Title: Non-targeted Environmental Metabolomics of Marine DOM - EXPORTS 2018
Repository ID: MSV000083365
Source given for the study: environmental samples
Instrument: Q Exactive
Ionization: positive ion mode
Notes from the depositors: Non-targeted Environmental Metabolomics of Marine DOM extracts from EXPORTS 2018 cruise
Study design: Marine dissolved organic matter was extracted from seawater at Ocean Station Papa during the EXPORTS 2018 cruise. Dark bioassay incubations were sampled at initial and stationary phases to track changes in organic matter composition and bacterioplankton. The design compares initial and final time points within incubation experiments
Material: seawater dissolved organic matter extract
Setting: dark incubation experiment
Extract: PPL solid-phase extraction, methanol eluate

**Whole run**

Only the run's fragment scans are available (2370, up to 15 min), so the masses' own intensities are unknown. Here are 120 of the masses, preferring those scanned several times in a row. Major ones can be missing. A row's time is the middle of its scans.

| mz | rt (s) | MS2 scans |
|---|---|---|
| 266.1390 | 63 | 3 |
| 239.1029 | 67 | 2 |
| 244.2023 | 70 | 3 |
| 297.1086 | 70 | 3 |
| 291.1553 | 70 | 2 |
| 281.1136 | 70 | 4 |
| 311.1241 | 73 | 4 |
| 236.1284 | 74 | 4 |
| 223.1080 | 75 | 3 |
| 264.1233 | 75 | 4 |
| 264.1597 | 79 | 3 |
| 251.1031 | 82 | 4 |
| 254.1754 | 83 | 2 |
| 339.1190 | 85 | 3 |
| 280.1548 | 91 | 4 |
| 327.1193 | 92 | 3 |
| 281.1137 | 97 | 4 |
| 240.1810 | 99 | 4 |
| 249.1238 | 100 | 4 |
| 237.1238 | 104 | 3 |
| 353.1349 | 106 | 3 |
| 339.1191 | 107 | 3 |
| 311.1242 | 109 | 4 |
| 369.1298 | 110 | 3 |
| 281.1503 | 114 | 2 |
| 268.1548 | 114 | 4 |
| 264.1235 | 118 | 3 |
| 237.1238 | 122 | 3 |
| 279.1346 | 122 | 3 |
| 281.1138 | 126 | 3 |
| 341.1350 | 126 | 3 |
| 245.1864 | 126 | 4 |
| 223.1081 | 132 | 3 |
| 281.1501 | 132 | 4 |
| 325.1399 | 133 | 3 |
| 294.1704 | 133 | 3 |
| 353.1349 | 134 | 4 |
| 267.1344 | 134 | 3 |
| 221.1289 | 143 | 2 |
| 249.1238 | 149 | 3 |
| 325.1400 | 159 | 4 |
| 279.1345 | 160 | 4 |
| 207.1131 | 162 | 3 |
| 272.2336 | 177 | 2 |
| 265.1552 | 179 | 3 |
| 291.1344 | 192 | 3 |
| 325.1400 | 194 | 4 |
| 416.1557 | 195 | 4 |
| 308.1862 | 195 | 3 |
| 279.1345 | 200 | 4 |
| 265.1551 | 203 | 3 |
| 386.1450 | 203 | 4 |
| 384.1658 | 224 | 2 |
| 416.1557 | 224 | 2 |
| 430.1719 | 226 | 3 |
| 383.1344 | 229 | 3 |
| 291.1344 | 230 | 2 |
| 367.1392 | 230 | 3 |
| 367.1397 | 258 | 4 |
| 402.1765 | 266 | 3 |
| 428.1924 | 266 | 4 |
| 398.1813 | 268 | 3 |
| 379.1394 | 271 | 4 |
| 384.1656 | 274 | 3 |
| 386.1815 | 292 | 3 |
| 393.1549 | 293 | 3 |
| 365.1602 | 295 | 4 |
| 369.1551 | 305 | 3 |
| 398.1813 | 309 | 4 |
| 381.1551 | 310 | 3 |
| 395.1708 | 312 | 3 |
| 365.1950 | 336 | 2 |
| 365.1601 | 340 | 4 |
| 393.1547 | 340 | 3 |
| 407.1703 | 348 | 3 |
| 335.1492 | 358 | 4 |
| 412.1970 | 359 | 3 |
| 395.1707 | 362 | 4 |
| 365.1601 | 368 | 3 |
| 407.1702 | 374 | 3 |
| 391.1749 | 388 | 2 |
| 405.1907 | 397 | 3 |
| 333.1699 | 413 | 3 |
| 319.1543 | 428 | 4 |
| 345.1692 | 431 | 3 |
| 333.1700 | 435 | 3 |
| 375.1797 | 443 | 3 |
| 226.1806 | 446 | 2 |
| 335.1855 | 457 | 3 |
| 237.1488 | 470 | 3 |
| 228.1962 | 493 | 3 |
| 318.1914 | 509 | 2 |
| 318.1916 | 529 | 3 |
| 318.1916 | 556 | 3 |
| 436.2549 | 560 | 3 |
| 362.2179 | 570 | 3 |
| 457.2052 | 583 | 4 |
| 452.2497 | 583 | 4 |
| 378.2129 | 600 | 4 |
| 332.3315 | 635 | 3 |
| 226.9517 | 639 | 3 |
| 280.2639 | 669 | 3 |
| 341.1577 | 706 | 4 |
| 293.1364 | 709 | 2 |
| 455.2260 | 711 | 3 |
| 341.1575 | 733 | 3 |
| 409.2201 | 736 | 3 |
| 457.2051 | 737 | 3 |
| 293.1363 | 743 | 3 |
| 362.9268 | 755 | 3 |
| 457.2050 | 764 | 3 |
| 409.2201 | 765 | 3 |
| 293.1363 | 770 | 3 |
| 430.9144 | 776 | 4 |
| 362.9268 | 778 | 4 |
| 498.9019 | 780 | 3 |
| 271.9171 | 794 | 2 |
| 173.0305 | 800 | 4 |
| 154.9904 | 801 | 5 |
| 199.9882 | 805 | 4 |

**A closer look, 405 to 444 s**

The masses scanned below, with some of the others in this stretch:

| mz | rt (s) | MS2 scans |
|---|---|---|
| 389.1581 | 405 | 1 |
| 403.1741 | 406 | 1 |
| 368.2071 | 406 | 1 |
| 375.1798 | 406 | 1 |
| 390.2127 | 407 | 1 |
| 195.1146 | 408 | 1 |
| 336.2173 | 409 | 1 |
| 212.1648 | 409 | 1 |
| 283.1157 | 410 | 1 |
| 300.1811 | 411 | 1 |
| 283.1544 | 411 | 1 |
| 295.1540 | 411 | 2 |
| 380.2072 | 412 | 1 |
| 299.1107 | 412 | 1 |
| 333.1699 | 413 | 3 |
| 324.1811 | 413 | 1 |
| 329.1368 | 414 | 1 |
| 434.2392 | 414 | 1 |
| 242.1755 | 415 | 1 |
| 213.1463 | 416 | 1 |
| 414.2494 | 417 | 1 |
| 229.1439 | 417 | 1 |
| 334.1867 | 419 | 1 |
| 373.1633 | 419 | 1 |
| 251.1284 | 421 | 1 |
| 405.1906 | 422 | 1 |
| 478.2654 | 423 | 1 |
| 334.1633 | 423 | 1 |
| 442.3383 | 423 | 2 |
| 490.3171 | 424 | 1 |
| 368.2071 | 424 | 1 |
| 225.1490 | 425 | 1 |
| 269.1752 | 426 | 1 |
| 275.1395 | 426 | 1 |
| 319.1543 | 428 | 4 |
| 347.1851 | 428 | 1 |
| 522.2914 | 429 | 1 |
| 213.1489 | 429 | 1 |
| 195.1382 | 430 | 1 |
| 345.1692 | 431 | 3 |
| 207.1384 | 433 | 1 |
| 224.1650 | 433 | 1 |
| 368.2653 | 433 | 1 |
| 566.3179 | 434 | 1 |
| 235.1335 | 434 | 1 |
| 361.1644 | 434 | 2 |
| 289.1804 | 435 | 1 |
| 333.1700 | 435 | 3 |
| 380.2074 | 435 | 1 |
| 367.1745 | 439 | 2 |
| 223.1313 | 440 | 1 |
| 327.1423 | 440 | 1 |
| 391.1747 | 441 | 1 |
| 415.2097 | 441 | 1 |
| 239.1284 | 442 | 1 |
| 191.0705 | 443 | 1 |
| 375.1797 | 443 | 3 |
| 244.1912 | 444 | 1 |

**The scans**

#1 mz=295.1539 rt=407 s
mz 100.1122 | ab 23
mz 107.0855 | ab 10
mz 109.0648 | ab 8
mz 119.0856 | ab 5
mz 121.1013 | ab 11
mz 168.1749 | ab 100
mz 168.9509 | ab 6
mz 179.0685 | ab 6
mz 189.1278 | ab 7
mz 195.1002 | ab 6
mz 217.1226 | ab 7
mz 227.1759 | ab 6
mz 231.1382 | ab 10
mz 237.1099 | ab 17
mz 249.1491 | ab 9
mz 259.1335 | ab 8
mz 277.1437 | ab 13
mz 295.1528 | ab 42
Tentative composition C16H23O5+. This scan alone may not settle the call.

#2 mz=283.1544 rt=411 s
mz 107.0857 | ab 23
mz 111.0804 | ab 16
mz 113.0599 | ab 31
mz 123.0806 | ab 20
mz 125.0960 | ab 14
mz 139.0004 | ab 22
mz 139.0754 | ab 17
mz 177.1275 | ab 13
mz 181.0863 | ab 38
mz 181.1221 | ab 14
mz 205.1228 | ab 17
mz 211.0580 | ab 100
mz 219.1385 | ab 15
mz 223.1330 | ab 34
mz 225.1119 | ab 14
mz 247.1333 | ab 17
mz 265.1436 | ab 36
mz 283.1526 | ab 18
Ion C15H23O5+, likely [M+H]+ of C15H22O5; structure open.
Peak assignments: 107.0857 = C8H11+ loss of C7H12O5; 111.0804 = C7H11O+ loss of C8H12O4; 113.0599 = C6H9O2+ loss of C9H14O3; 125.0960 = C8H13O+ loss of C7H10O4; 139.0754 = C8H11O2+ loss of C7H12O3; 177.1275 = C12H17O+ loss of C3H6O4; 181.0863 = C10H13O3+ loss of C5H10O2; 181.1221 = C11H17O2+ loss of C4H6O3; 205.1228 = C13H17O2+ loss of C2H6O3; 219.1385 = C14H19O2+ loss of CH2O2 + H2O; 223.1330 = C13H19O3+ loss of C2H4O2; 225.1119 = C12H17O4+ loss of C3H6O; 247.1333 = C15H19O3+ loss of 2 H2O; 265.1436 = C15H21O4+ loss of H2O; 283.1526 = C15H23O5+ precursor

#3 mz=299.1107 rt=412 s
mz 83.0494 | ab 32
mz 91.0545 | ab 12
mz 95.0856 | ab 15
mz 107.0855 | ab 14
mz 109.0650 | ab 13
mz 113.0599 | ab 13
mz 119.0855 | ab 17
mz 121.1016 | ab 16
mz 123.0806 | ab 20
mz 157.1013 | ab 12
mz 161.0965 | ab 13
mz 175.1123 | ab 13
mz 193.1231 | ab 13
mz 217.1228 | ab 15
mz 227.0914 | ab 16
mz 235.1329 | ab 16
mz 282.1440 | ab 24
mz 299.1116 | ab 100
Tentative composition C12H20NaO7+. This scan alone may not settle the call.
Ranked candidates for C12H20O7 [M+Na]+: Triethyl citrate, CCOC(=O)CC(O)(CC(=O)OCC)C(=O)OCC (24%); not listed (76%)
Peak assignments: 83.0494 = C5H7O+; 91.0545 = C7H7+; 95.0856 = C7H11+; 107.0855 = C8H11+ loss of C4H9NaO7; 109.0650 = C7H9O+ loss of C5H11NaO6; 113.0599 = C6H9O2+ loss of C6H11NaO5; 119.0855 = C9H11+; 121.1016 = C9H13+ loss of C3H7NaO7; 157.1013 = C12H13+; 161.0965 = C11H13O+; 227.0914 = C11H15O5+; 299.1116 = C12H20NaO7+ precursor

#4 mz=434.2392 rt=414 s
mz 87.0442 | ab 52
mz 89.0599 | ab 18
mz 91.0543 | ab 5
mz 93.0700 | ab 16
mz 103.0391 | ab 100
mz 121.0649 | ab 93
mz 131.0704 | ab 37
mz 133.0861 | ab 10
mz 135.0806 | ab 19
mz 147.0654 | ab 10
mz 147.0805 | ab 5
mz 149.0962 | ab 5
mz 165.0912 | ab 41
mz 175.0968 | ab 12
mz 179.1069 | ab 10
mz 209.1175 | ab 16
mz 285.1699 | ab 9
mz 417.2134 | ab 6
[M+NH4]+ of C20H32O9; best candidate, uncertain: O=C(O)COCCOCCOCCOCCOCCOCCOc1ccccc1.
Ranked candidates for C20H32O9 [M+NH4]+: O=C(O)COCCOCCOCCOCCOCCOCCOc1ccccc1 (53%); not listed (47%)
Peak assignments: 87.0442 = C4H7O2+; 89.0599 = C4H9O2+; 91.0543 = C7H7+; 93.0700 = C7H9+; 103.0391 = C4H7O3+; 121.0649 = C8H9O+; 131.0704 = C6H11O3+; 133.0861 = C6H13O3+; 135.0806 = C9H11O+; 147.0654 = C6H11O4+; 147.0805 = C10H11O+; 149.0962 = C10H13O+; 165.0912 = C10H13O2+; 175.0968 = C8H15O4+; 179.1069 = C11H15O2+; 209.1175 = C12H17O3+; 285.1699 = C15H25O5+ loss of C5H11NO4; 417.2134 = C20H33O9+ loss of NH3

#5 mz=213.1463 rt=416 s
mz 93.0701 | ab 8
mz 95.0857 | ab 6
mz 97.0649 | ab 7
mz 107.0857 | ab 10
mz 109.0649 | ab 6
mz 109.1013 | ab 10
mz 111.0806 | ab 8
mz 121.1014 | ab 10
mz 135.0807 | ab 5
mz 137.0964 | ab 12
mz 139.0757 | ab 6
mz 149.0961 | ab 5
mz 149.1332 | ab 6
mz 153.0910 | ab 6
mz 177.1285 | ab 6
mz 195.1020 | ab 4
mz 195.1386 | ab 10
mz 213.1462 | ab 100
Tentative composition C10H22NaO3+. Another ion of the same compound would help confirm this.

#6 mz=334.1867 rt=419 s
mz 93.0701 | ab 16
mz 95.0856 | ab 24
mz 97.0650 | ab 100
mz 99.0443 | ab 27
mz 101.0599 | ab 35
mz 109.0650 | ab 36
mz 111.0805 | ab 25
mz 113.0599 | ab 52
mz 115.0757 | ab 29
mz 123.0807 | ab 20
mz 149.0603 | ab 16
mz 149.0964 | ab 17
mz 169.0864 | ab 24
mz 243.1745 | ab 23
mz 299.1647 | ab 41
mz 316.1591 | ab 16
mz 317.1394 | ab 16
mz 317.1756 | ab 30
Tentative composition C15H28NO7+.
Peak assignments: 93.0701 = C7H9+; 95.0856 = C7H11+; 97.0650 = C6H9O+; 99.0443 = C5H7O2+; 101.0599 = C5H9O2+; 109.0650 = C7H9O+; 111.0805 = C7H11O+; 113.0599 = C6H9O2+; 115.0757 = C6H11O2+; 149.0603 = C9H9O2+; 149.0964 = C10H13O+; 169.0864 = C9H13O3+ loss of C6H15NO4

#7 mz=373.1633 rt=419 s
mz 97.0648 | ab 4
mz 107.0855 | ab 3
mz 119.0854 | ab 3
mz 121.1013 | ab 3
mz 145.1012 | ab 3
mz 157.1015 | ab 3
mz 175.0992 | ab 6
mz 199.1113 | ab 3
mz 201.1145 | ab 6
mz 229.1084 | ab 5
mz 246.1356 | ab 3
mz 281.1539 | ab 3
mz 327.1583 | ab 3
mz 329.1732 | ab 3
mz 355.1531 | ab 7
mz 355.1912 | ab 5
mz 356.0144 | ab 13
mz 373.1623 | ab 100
Ion C19H26NaO6+, likely [M+Na]+ of C19H26O6; structure open. This scan alone may not settle the call.
Ranked candidates for C19H26O6 [M+Na]+: gibberellin A2, CC1(O)CC23CC1CCC2C12CCC(O)C(C)(C(=O)O1)C2C3C(=O)O (34%); CC1=C2C(O)C3(C)C(C)CCC(O)C34CC23OC1CC3(CO)C(=O)O4 (4%); Eurycolactone E, CC1=CC(O)C(O)C2(C)C1CC(=O)C1(C)C3C(=O)OC(C3C)C(O)C12 (3%); not listed (59%)
Peak assignments: 97.0648 = C6H9O+; 107.0855 = C8H11+; 119.0854 = C9H11+; 121.1013 = C9H13+; 145.1012 = C11H13+; 157.1015 = C12H13+; 199.1113 = C14H15O+ loss of C5H11NaO5; 281.1539 = C19H21O2+; 329.1732 = C18H26NaO4+ loss of CO2; 355.1531 = C19H24NaO5+ loss of H2O; 373.1623 = C19H26NaO6+ precursor

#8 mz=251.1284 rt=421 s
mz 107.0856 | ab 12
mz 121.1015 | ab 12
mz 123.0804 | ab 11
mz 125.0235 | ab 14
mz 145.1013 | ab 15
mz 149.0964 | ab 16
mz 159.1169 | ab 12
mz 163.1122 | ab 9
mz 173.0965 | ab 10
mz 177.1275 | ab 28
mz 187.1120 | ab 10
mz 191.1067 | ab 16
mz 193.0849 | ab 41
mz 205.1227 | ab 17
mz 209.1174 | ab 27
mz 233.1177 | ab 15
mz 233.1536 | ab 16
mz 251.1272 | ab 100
Composition C14H19O4+; not identified further.
Peak assignments: 107.0856 = C8H11+ loss of C6H8O4; 121.1015 = C9H13+ loss of C5H6O4; 125.0235 = C6H5O3+ loss of C8H14O; 145.1013 = C11H13+ loss of C3H6O4; 149.0964 = C10H13O+ loss of C4H6O3; 159.1169 = C12H15+ loss of C2H4O4; 163.1122 = C11H15O+ loss of C3H4O3; 173.0965 = C12H13O+ loss of C2H6O3; 177.1275 = C12H17O+ loss of C2H2O3; 187.1120 = C13H15O+ loss of CH2O2 + H2O; 191.1067 = C12H15O2+ loss of C2H4O2; 205.1227 = C13H17O2+ loss of CH2O2; 209.1174 = C12H17O3+ loss of C2H2O; 233.1177 = C14H17O3+ loss of H2O; 251.1272 = C14H19O4+ precursor

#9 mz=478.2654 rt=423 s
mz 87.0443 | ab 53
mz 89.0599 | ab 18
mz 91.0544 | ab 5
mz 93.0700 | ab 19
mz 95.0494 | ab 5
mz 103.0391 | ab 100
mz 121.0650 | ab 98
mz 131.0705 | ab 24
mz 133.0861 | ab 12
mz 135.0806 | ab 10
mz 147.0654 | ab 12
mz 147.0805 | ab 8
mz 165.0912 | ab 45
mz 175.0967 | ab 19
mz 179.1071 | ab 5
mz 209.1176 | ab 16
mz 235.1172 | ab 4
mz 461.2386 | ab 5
[M+NH4]+ of C22H36O10; best candidate, uncertain: O=C(O)COCCOCCOCCOCCOCCOCCOCCOc1ccccc1.
Ranked candidates for C22H36O10 [M+NH4]+: O=C(O)COCCOCCOCCOCCOCCOCCOCCOc1ccccc1 (53%); not listed (47%)
Peak assignments: 87.0443 = C4H7O2+; 89.0599 = C4H9O2+; 91.0544 = C7H7+; 93.0700 = C7H9+; 95.0494 = C6H7O+; 103.0391 = C4H7O3+; 121.0650 = C8H9O+; 131.0705 = C6H11O3+; 133.0861 = C6H13O3+; 135.0806 = C9H11O+; 147.0654 = C6H11O4+; 147.0805 = C10H11O+; 165.0912 = C10H13O2+; 175.0967 = C8H15O4+; 179.1071 = C11H15O2+; 209.1176 = C12H17O3+; 235.1172 = C10H19O6+; 461.2386 = C22H37O10+ loss of NH3

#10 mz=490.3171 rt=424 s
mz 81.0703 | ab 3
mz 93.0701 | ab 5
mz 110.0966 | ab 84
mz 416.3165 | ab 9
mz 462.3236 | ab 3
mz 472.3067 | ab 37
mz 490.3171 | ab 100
Composition C28H44NO6+; not identified further.
Peak assignments: 93.0701 = C7H9+; 110.0966 = C7H12N+; 416.3165 = C26H42NO3+ loss of C2H2O3; 472.3067 = C28H42NO5+ loss of H2O; 490.3171 = C28H44NO6+ precursor

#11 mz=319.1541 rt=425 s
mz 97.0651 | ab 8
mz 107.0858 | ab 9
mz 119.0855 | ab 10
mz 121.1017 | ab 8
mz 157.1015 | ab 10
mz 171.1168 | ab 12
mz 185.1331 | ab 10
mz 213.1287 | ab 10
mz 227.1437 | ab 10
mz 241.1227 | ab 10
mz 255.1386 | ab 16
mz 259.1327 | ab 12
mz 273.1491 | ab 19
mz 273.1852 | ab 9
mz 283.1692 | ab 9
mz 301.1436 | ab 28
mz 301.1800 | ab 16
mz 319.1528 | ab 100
Composition C18H23O5+; not identified further.
Peak assignments: 97.0651 = C6H9O+; 107.0858 = C8H11+; 119.0855 = C9H11+; 121.1017 = C9H13+ loss of C9H10O5; 157.1015 = C12H13+ loss of C6H10O5; 171.1168 = C13H15+ loss of C5H8O5; 185.1331 = C14H17+ loss of C4H6O5; 213.1287 = C15H17O+ loss of C3H6O4; 227.1437 = C16H19O+ loss of C2H4O4; 241.1227 = C16H17O2+ loss of C2H6O3; 255.1386 = C17H19O2+ loss of CH2O2 + H2O; 259.1327 = C16H19O3+ loss of C2H4O2; 273.1491 = C17H21O3+ loss of CH2O2; 301.1436 = C18H21O4+ loss of H2O; 319.1528 = C18H23O5+ precursor

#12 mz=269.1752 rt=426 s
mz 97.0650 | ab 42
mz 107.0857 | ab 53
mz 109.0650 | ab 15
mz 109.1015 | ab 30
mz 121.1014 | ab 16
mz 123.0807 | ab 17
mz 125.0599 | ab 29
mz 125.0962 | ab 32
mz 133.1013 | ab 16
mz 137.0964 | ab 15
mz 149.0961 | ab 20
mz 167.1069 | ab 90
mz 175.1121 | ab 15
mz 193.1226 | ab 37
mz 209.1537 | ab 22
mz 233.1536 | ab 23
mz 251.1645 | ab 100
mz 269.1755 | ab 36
Composition C15H25O4+; not identified further.
Peak assignments: 97.0650 = C6H9O+ loss of C9H16O3; 107.0857 = C8H11+ loss of C7H14O4; 109.0650 = C7H9O+ loss of C8H16O3; 109.1015 = C8H13+ loss of C7H12O4; 121.1014 = C9H13+ loss of C6H12O4; 125.0599 = C7H9O2+ loss of C8H16O2; 125.0962 = C8H13O+ loss of C7H12O3; 133.1013 = C10H13+ loss of C5H12O4; 137.0964 = C9H13O+ loss of C6H12O3; 149.0961 = C10H13O+ loss of C5H12O3; 167.1069 = C10H15O2+ loss of C5H10O2; 175.1121 = C12H15O+; 193.1226 = C12H17O2+ loss of C3H8O2; 209.1537 = C13H21O2+ loss of C2H4O2; 233.1536 = C15H21O2+ loss of 2 H2O; 251.1645 = C15H23O3+ loss of H2O; 269.1755 = C15H25O4+ precursor

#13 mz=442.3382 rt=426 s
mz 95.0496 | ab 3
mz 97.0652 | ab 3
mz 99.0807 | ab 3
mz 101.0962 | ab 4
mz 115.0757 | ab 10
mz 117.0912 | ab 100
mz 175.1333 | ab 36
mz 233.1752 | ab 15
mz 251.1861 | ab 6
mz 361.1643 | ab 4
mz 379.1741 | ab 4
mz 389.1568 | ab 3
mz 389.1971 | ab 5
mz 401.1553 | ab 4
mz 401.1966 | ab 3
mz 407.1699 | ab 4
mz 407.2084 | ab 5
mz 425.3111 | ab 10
[M+NH4]+ of C21H44O8, probably PPG (7), CC(O)COC(C)COC(C)COC(C)COC(C)COC(C)COC(C)CO.
Ranked candidates for C21H44O8 [M+NH4]+: PPG (7), CC(O)COC(C)COC(C)COC(C)COC(C)COC(C)COC(C)CO (72%); CC(O)COCC(C)OCC(C)OCC(C)OCC(C)OCC(C)OCC(C)O (4%); not listed (24%)
Peak assignments: 101.0962 = C6H13O+; 115.0757 = C6H11O2+; 117.0912 = C6H13O2+; 175.1333 = C9H19O3+; 233.1752 = C12H25O4+; 251.1861 = C12H27O5+ loss of C9H21NO3; 425.3111 = C21H45O8+ loss of NH3

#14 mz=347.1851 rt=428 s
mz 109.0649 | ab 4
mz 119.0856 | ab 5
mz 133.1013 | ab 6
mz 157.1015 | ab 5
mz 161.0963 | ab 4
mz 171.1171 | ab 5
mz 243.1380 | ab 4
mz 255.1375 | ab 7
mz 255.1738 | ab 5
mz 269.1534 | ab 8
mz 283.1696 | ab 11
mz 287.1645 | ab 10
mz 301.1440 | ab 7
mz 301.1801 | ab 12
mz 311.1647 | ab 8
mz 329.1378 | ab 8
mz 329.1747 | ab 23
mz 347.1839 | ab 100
Composition C20H27O5+; not identified further.
Peak assignments: 109.0649 = C7H9O+; 119.0856 = C9H11+; 133.1013 = C10H13+; 157.1015 = C12H13+ loss of C8H14O5; 161.0963 = C11H13O+ loss of C9H14O4; 171.1171 = C13H15+ loss of C7H12O5; 243.1380 = C16H19O2+ loss of C4H8O3; 255.1375 = C17H19O2+ loss of C3H8O3; 255.1738 = C18H23O+ loss of C2H4O4; 269.1534 = C18H21O2+ loss of C2H6O3; 283.1696 = C19H23O2+ loss of CH2O2 + H2O; 287.1645 = C18H23O3+ loss of C2H4O2; 301.1440 = C18H21O4+ loss of C2H6O; 301.1801 = C19H25O3+ loss of CH2O2; 311.1647 = C20H23O3+ loss of 2 H2O; 329.1747 = C20H25O4+ loss of H2O; 347.1839 = C20H27O5+ precursor

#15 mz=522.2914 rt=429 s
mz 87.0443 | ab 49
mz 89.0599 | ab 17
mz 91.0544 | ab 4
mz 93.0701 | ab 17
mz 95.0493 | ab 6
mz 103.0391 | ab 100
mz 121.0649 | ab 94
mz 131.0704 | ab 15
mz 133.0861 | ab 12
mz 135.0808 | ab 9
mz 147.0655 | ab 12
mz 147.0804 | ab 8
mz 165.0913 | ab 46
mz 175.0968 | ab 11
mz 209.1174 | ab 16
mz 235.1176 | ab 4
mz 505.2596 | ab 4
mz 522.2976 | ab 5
Ion C24H44NO11+, likely [M+NH4]+ of C24H40O11; structure open.
Ranked candidates for C24H40O11 [M+NH4]+: O=C(O)COCCOCCOCCOCCOCCOCCOCCOCCOc1ccccc1 (27%); not listed (73%)
Peak assignments: 87.0443 = C4H7O2+; 89.0599 = C4H9O2+; 93.0701 = C7H9+; 95.0493 = C6H7O+; 103.0391 = C4H7O3+; 121.0649 = C8H9O+; 131.0704 = C6H11O3+; 133.0861 = C6H13O3+; 135.0808 = C9H11O+; 147.0655 = C6H11O4+; 147.0804 = C10H11O+; 165.0913 = C10H13O2+; 175.0968 = C8H15O4+; 209.1174 = C12H17O3+; 235.1176 = C10H19O6+; 522.2976 = C24H44NO11+ precursor

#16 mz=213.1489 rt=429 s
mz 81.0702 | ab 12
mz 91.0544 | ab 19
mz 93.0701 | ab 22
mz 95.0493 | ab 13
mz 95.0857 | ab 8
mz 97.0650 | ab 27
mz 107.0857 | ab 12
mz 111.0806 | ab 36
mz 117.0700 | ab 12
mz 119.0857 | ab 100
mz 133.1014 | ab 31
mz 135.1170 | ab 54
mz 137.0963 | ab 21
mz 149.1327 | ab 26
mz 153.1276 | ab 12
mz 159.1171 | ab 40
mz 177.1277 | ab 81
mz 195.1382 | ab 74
Ion C12H21O3+, likely [M+H]+ of C12H20O3; structure open.
Peak assignments: 81.0702 = C6H9+ loss of C6H12O3; 91.0544 = C7H7+; 93.0701 = C7H9+ loss of C5H12O3; 95.0493 = C6H7O+ loss of C6H14O2; 95.0857 = C7H11+ loss of C5H10O3; 97.0650 = C6H9O+ loss of C6H12O2; 107.0857 = C8H11+ loss of C4H10O3; 111.0806 = C7H11O+ loss of C5H10O2; 117.0700 = C9H9+; 119.0857 = C9H11+; 133.1014 = C10H13+; 135.1170 = C10H15+ loss of C2H6O3; 137.0963 = C9H13O+ loss of C3H8O2; 149.1327 = C11H17+ loss of CH2O2 + H2O; 153.1276 = C10H17O+ loss of C2H4O2; 159.1171 = C12H15+ loss of 3 H2O; 177.1277 = C12H17O+ loss of 2 H2O; 195.1382 = C12H19O2+ loss of H2O

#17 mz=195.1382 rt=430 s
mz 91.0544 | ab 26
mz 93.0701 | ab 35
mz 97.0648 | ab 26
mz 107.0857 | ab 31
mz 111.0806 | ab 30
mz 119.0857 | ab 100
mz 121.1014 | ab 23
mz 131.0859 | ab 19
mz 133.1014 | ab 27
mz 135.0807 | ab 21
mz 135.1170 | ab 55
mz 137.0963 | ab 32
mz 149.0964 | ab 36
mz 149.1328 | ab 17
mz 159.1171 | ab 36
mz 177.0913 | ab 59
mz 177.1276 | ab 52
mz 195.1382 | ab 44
Comes out with scan 16, and together they fit one molecule, C12H20O3, as [M+H]+ there and [M+H-H2O]+ here. So this ion is probably C12H19O2+.
Peak assignments: 91.0544 = C7H7+ loss of C5H12O2; 93.0701 = C7H9+ loss of C5H10O2; 97.0648 = C6H9O+ loss of C6H10O; 107.0857 = C8H11+ loss of C4H8O2; 111.0806 = C7H11O+ loss of C5H8O; 119.0857 = C9H11+ loss of C3H8O2; 121.1014 = C9H13+ loss of C3H6O2; 131.0859 = C10H11+; 133.1014 = C10H13+ loss of C2H6O2; 135.0807 = C9H11O+ loss of C3H8O; 135.1170 = C10H15+ loss of C2H4O2; 137.0963 = C9H13O+ loss of C3H6O; 149.0964 = C10H13O+ loss of C2H6O; 149.1328 = C11H17+ loss of CH2O2; 159.1171 = C12H15+ loss of 2 H2O; 177.1276 = C12H17O+ loss of H2O; 195.1382 = C12H19O2+ precursor

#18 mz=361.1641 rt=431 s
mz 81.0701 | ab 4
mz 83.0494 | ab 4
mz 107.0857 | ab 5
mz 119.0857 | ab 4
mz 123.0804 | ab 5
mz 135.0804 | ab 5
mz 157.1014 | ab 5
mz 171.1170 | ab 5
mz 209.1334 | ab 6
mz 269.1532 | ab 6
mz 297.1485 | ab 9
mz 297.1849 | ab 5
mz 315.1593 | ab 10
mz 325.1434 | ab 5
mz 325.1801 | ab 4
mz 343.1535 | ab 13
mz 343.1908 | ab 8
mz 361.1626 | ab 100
Neutral losses: H2O to 343.1535, 2 H2O to 325.1434, CH2O2 to 315.1593, CH2O2 + H2O to 297.1485. Ranked ion formulas (unconfirmed): C20H25O6+ 0.82; C12H29N2O8S+ 0.10. Under C20H25O6+: assigned ions: 343.1535 C20H23O5+, 325.1434 C20H21O4+, 315.1593 C19H23O4+, 297.1485 C19H21O3+, 269.1532 C18H21O2+, 209.1334 C16H17+, 171.1170 C13H15+, 157.1014 C12H13+, 135.0804 C9H11O+, 119.0857 C9H11+, 107.0857 C8H11+, 83.0494 C5H7O+, 81.0701 C6H9+. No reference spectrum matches.

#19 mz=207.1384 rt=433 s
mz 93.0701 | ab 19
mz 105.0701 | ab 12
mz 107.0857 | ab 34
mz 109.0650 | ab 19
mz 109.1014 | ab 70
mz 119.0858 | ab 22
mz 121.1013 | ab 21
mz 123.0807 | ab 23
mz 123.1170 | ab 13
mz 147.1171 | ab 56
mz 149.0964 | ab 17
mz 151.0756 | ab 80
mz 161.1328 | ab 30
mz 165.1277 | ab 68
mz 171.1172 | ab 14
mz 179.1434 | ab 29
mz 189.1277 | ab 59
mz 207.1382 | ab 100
Composition C13H19O2+; not identified further.
Peak assignments: 93.0701 = C7H9+ loss of C6H10O2; 105.0701 = C8H9+ loss of C5H10O2; 107.0857 = C8H11+ loss of C5H8O2; 109.0650 = C7H9O+ loss of C6H10O; 109.1014 = C8H13+ loss of C5H6O2; 119.0858 = C9H11+ loss of C4H8O2; 121.1013 = C9H13+ loss of C4H6O2; 123.1170 = C9H15+ loss of C4H4O2; 147.1171 = C11H15+ loss of C2H4O2; 149.0964 = C10H13O+ loss of C3H6O; 151.0756 = C9H11O2+ loss of C4H8; 161.1328 = C12H17+ loss of CH2O2; 165.1277 = C11H17O+ loss of C2H2O; 171.1172 = C13H15+ loss of 2 H2O; 179.1434 = C12H19O+ loss of CO; 189.1277 = C13H17O+ loss of H2O; 207.1382 = C13H19O2+ precursor

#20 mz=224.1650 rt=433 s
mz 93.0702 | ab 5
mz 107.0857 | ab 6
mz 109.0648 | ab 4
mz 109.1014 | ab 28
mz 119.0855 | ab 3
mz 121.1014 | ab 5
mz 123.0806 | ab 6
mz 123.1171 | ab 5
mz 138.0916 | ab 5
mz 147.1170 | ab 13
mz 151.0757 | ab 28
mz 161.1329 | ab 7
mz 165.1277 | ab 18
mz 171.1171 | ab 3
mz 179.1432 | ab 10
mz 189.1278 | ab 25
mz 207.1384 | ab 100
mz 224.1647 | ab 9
Composition C13H22NO2+; not identified further.
Peak assignments: 93.0702 = C7H9+ loss of C6H13NO2; 107.0857 = C8H11+ loss of C5H11NO2; 109.1014 = C8H13+ loss of C5H9NO2; 121.1014 = C9H13+ loss of C4H9NO2; 123.1171 = C9H15+ loss of C4H7NO2; 138.0916 = C8H12NO+ loss of C5H10O; 147.1170 = C11H15+ loss of C2H7NO2; 151.0757 = C9H11O2+ loss of C4H11N; 161.1329 = C12H17+ loss of CH5NO2; 165.1277 = C11H17O+ loss of C2H5NO; 179.1432 = C12H19O+ loss of CH3NO; 189.1278 = C13H17O+ loss of H2O + NH3; 207.1384 = C13H19O2+ loss of NH3; 224.1647 = C13H22NO2+ precursor

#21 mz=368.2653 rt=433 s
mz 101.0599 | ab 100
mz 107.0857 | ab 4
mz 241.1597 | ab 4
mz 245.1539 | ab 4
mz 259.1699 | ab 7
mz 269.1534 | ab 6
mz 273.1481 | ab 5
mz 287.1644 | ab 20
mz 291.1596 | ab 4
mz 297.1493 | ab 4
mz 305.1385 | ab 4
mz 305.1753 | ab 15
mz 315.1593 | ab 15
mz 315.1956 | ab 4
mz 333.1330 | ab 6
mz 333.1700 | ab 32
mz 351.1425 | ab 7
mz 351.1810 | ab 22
Ion C17H38NO7+, likely [M+NH4]+ of C17H34O7; structure open. Much of the strong signal is not assigned to this ion.

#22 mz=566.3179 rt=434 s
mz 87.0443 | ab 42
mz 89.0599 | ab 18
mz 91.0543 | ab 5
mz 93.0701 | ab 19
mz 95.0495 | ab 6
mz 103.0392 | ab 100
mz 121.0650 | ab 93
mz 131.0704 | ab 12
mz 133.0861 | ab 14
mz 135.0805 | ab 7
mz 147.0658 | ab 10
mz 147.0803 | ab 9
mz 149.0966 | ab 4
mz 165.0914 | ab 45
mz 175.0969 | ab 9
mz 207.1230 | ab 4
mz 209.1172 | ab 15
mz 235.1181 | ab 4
[M+NH4]+ of C26H44O12; best candidate, uncertain: O=C(O)COCCOCCOCCOCCOCCOCCOCCOCCOCCOc1ccccc1.
Ranked candidates for C26H44O12 [M+NH4]+: O=C(O)COCCOCCOCCOCCOCCOCCOCCOCCOCCOc1ccccc1 (56%); not listed (44%)
Peak assignments: 87.0443 = C4H7O2+; 89.0599 = C4H9O2+; 91.0543 = C7H7+; 93.0701 = C7H9+; 95.0495 = C6H7O+; 103.0392 = C4H7O3+; 121.0650 = C8H9O+; 131.0704 = C6H11O3+; 133.0861 = C6H13O3+; 135.0805 = C9H11O+; 147.0658 = C6H11O4+; 147.0803 = C10H11O+; 149.0966 = C10H13O+; 165.0914 = C10H13O2+; 175.0969 = C8H15O4+; 209.1172 = C12H17O3+; 235.1181 = C10H19O6+

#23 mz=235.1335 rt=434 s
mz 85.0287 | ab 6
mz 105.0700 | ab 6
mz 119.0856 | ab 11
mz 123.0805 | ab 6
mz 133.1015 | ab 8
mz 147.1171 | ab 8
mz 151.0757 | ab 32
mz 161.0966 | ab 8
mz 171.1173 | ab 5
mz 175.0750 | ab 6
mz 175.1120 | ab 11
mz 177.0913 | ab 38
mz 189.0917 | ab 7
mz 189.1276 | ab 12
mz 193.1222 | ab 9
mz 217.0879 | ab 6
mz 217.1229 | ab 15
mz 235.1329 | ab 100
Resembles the [M+H]+ spectrum of Eremofortin B (C=C(C)C1CC2(C)C(=CC1=O)C1OC1C(O)C2C, m/z 249.1485); the precursor differs by -CH2. 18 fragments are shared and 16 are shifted. Formula C14H18O3, [M+H]+. Treat the relationship as a lead only.
Peak assignments: 105.0700 = C8H9+ loss of C6H10O3; 119.0856 = C9H11+ loss of C5H8O3; 133.1015 = C10H13+ loss of C4H6O3; 147.1171 = C11H15+ loss of C3H4O3; 151.0757 = C9H11O2+ loss of C5H8O; 161.0966 = C11H13O+ loss of C3H6O2; 171.1173 = C13H15+ loss of CH2O2 + H2O; 175.0750 = C11H11O2+ loss of C3H8O; 175.1120 = C12H15O+ loss of C2H4O2; 177.0913 = C11H13O2+ loss of C3H6O; 189.0917 = C12H13O2+ loss of C2H6O; 189.1276 = C13H17O+ loss of CH2O2; 217.1229 = C14H17O2+ loss of H2O; 235.1329 = C14H19O3+ precursor

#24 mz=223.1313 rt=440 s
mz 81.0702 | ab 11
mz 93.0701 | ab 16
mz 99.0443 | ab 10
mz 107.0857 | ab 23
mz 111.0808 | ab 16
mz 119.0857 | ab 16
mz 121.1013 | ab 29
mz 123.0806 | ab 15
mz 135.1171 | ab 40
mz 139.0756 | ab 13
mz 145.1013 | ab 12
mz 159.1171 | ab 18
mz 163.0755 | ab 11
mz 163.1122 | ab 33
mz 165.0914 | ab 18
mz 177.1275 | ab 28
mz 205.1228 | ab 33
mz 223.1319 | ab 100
Composition C13H19O3+; not identified further.
Peak assignments: 81.0702 = C6H9+ loss of C7H10O3; 93.0701 = C7H9+ loss of C6H10O3; 99.0443 = C5H7O2+ loss of C8H12O; 107.0857 = C8H11+ loss of C5H8O3; 111.0808 = C7H11O+ loss of C6H8O2; 119.0857 = C9H11+ loss of C4H8O3; 121.1013 = C9H13+ loss of C4H6O3; 135.1171 = C10H15+ loss of C3H4O3; 139.0756 = C8H11O2+ loss of C5H8O; 145.1013 = C11H13+ loss of C2H6O3; 159.1171 = C12H15+ loss of CH2O2 + H2O; 163.0755 = C10H11O2+ loss of C3H8O; 163.1122 = C11H15O+ loss of C2H4O2; 165.0914 = C10H13O2+ loss of C3H6O; 177.1275 = C12H17O+ loss of CH2O2; 205.1228 = C13H17O2+ loss of H2O; 223.1319 = C13H19O3+ precursor

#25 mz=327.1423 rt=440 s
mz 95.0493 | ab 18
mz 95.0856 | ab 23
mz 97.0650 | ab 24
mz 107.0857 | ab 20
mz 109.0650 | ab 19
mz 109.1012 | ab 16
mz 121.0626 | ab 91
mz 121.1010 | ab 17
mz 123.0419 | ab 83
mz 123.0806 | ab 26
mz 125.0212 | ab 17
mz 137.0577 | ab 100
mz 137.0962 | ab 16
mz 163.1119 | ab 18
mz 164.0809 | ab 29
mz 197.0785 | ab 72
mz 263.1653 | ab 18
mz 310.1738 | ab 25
Ion C14H24NaO7+, likely [M+Na]+ of C14H24O7; structure open.
Peak assignments: 95.0493 = C6H7O+; 95.0856 = C7H11+; 97.0650 = C6H9O+; 107.0857 = C8H11+; 109.0650 = C7H9O+; 109.1012 = C8H13+; 121.0626 = C6H10NaO+; 121.1010 = C9H13+; 123.0419 = C5H8NaO2+; 125.0212 = C4H6NaO3+; 137.0577 = C6H10NaO2+ loss of C8H14O5; 137.0962 = C9H13O+ loss of C5H11NaO6; 163.1119 = C11H15O+; 197.0785 = C8H14NaO4+ loss of C6H10O3

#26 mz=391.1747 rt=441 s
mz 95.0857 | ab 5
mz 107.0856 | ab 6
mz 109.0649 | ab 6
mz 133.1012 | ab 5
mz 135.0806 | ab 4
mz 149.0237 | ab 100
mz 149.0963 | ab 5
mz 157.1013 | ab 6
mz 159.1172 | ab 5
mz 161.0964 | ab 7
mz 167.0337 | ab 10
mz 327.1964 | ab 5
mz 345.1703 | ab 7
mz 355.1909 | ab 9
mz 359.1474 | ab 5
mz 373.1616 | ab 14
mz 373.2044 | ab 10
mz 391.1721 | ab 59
Ranked ion formulas (unconfirmed): C21H27O7+ 0.63. The first would be C21H26O7 as [M+H]+. Under C21H27O7+: assigned product ions: 345.1703 C20H25O5+, 167.0337 C8H7O4+, 161.0964 C11H13O+, 159.1172 C12H15+, 157.1013 C12H13+, 149.0963 C10H13O+, 149.0237 C8H5O3+, 135.0806 C9H11O+, 133.1012 C10H13+, 109.0649 C7H9O+, 107.0856 C8H11+, 95.0857 C7H11+. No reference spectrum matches.

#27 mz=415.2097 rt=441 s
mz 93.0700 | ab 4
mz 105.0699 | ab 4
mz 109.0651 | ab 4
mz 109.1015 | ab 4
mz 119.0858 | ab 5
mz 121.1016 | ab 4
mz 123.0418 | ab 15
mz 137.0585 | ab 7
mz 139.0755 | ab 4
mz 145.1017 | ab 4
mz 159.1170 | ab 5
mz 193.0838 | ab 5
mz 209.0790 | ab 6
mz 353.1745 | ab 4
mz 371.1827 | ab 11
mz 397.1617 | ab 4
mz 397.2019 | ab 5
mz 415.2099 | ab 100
Ion C22H32NaO6+, likely [M+Na]+ of C22H32O6; structure open.
Peak assignments: 93.0700 = C7H9+; 105.0699 = C8H9+; 109.0651 = C7H9O+; 109.1015 = C8H13+; 119.0858 = C9H11+; 121.1016 = C9H13+; 123.0418 = C5H8NaO2+; 139.0755 = C8H11O2+; 145.1017 = C11H13+; 159.1170 = C12H15+; 193.0838 = C9H14NaO3+; 209.0790 = C9H14NaO4+; 371.1827 = C20H28NaO5+ loss of C2H4O; 415.2099 = C22H32NaO6+ precursor

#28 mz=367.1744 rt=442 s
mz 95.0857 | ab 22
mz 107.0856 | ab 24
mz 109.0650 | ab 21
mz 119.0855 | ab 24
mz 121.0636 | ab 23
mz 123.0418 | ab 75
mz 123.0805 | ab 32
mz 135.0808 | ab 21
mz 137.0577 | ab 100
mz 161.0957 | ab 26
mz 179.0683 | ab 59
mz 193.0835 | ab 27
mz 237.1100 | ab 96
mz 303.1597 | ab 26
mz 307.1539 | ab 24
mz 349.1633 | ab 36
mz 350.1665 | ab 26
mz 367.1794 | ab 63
Neutral losses: H2O to 349.1633, C2H4O2 to 307.1539. By mass alone: 135.0808 C9H11O+, 119.0855 C9H11+, 109.0650 C7H9O+, 107.0856 C8H11+, 95.0857 C7H11+. No formula scored well. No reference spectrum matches.

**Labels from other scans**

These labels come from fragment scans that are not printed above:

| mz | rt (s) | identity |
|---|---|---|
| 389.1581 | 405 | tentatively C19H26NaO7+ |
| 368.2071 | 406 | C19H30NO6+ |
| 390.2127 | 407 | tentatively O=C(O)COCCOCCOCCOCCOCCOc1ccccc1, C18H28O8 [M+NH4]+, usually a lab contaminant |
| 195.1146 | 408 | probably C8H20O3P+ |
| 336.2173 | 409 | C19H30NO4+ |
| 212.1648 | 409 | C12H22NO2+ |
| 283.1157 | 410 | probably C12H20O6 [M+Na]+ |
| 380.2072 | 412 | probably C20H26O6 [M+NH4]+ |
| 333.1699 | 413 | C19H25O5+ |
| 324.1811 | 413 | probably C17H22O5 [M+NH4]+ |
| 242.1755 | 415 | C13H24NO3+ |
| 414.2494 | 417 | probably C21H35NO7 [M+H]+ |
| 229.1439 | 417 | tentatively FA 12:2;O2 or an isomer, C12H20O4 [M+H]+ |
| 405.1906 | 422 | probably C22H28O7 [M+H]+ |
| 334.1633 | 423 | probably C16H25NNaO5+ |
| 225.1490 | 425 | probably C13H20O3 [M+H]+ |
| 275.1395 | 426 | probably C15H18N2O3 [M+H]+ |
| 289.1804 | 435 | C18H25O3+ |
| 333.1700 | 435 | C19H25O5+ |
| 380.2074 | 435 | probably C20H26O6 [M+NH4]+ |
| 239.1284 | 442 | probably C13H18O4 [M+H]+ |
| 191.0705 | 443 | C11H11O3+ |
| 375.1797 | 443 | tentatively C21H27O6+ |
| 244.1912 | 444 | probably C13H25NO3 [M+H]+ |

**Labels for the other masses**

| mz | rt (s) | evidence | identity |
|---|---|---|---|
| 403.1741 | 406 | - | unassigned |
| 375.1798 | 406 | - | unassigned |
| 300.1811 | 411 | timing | probably [M+NH4]+ of the molecule that gives 283.1544 (C15H22O5) |
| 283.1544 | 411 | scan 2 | probably C15H22O5 [M+H]+ |
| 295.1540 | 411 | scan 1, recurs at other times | tentatively C16H23O5+ (perhaps background, or a peak's tail) |
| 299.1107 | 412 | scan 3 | tentatively C12H20NaO7+ |
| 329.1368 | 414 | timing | probably [M+Na]+ of the molecule that gives 324.1811 (C17H22O5) |
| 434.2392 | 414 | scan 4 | tentatively O=C(O)COCCOCCOCCOCCOCCOCCOc1ccccc1, C20H32O9 [M+NH4]+, usually a lab contaminant |
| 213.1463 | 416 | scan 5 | tentatively C10H22NaO3+ |
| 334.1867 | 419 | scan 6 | tentatively C15H28NO7+ |
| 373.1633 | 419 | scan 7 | probably C19H26O6 [M+Na]+ |
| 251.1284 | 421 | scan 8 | C14H19O4+ |
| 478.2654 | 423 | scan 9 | tentatively O=C(O)COCCOCCOCCOCCOCCOCCOCCOc1ccccc1, C22H36O10 [M+NH4]+, usually a lab contaminant |
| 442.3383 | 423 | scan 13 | likely PPG (7), C21H44O8 [M+NH4]+, usually a lab contaminant |
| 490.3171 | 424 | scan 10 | C28H44NO6+ |
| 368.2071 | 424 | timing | probably [M+NH4]+ of the molecule that gives 373.1633 (C19H26O6) |
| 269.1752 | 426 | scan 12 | C15H25O4+ |
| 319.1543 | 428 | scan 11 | C18H23O5+ |
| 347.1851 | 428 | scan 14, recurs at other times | C20H27O5+ (perhaps background, or a peak's tail) |
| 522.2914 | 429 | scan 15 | probably C24H40O11 [M+NH4]+, in a PEG-type series, so probably a contaminant |
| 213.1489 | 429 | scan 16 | probably C12H20O3 [M+H]+ |
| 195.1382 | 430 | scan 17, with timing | probably [M+H-H2O]+ of the molecule that gives 213.1489 (C12H20O3) |
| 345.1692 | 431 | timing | probably [M+H-H2O]+ of the molecule that gives 380.2074 (C20H26O6) |
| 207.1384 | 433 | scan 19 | C13H19O2+ |
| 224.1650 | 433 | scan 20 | C13H22NO2+ |
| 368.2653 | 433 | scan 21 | probably C17H34O7 [M+NH4]+ (the spectrum may be mixed) |
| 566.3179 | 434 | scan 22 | tentatively O=C(O)COCCOCCOCCOCCOCCOCCOCCOCCOCCOc1ccccc1, C26H44O12 [M+NH4]+, usually a lab contaminant |
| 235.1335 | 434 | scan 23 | probably C14H18O3 [M+H]+ |
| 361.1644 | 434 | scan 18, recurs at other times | unassigned (perhaps background, or a peak's tail) |
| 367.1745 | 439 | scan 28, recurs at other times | unassigned (perhaps background, or a peak's tail) |
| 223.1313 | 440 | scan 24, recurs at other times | C13H19O3+ (perhaps background, or a peak's tail) |
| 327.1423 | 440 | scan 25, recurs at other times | probably C14H24O7 [M+Na]+ (perhaps background, or a peak's tail) |
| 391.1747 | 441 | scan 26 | unassigned |
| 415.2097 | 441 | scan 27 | probably C22H32O6 [M+Na]+ |

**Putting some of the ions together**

- At 411 s, 2 masses probably come from one molecule, C15H22O5: 283.1544 [M+H]+ and 300.1811 [M+NH4]+.
- At 413 s, 2 masses probably come from one molecule, C17H22O5: 324.1811 [M+NH4]+ and 329.1368 [M+Na]+.
- At 419 s, 2 masses probably come from one molecule, C19H26O6: 373.1633 [M+Na]+ and 368.2071 [M+NH4]+.
- At 429 s, 2 masses probably come from one molecule, C12H20O3: 213.1489 [M+H]+ and 195.1382 [M+H-H2O]+.
- At 435 s, 2 masses probably come from one molecule, C20H26O6: 380.2074 [M+NH4]+ and 345.1692 [M+H-H2O]+.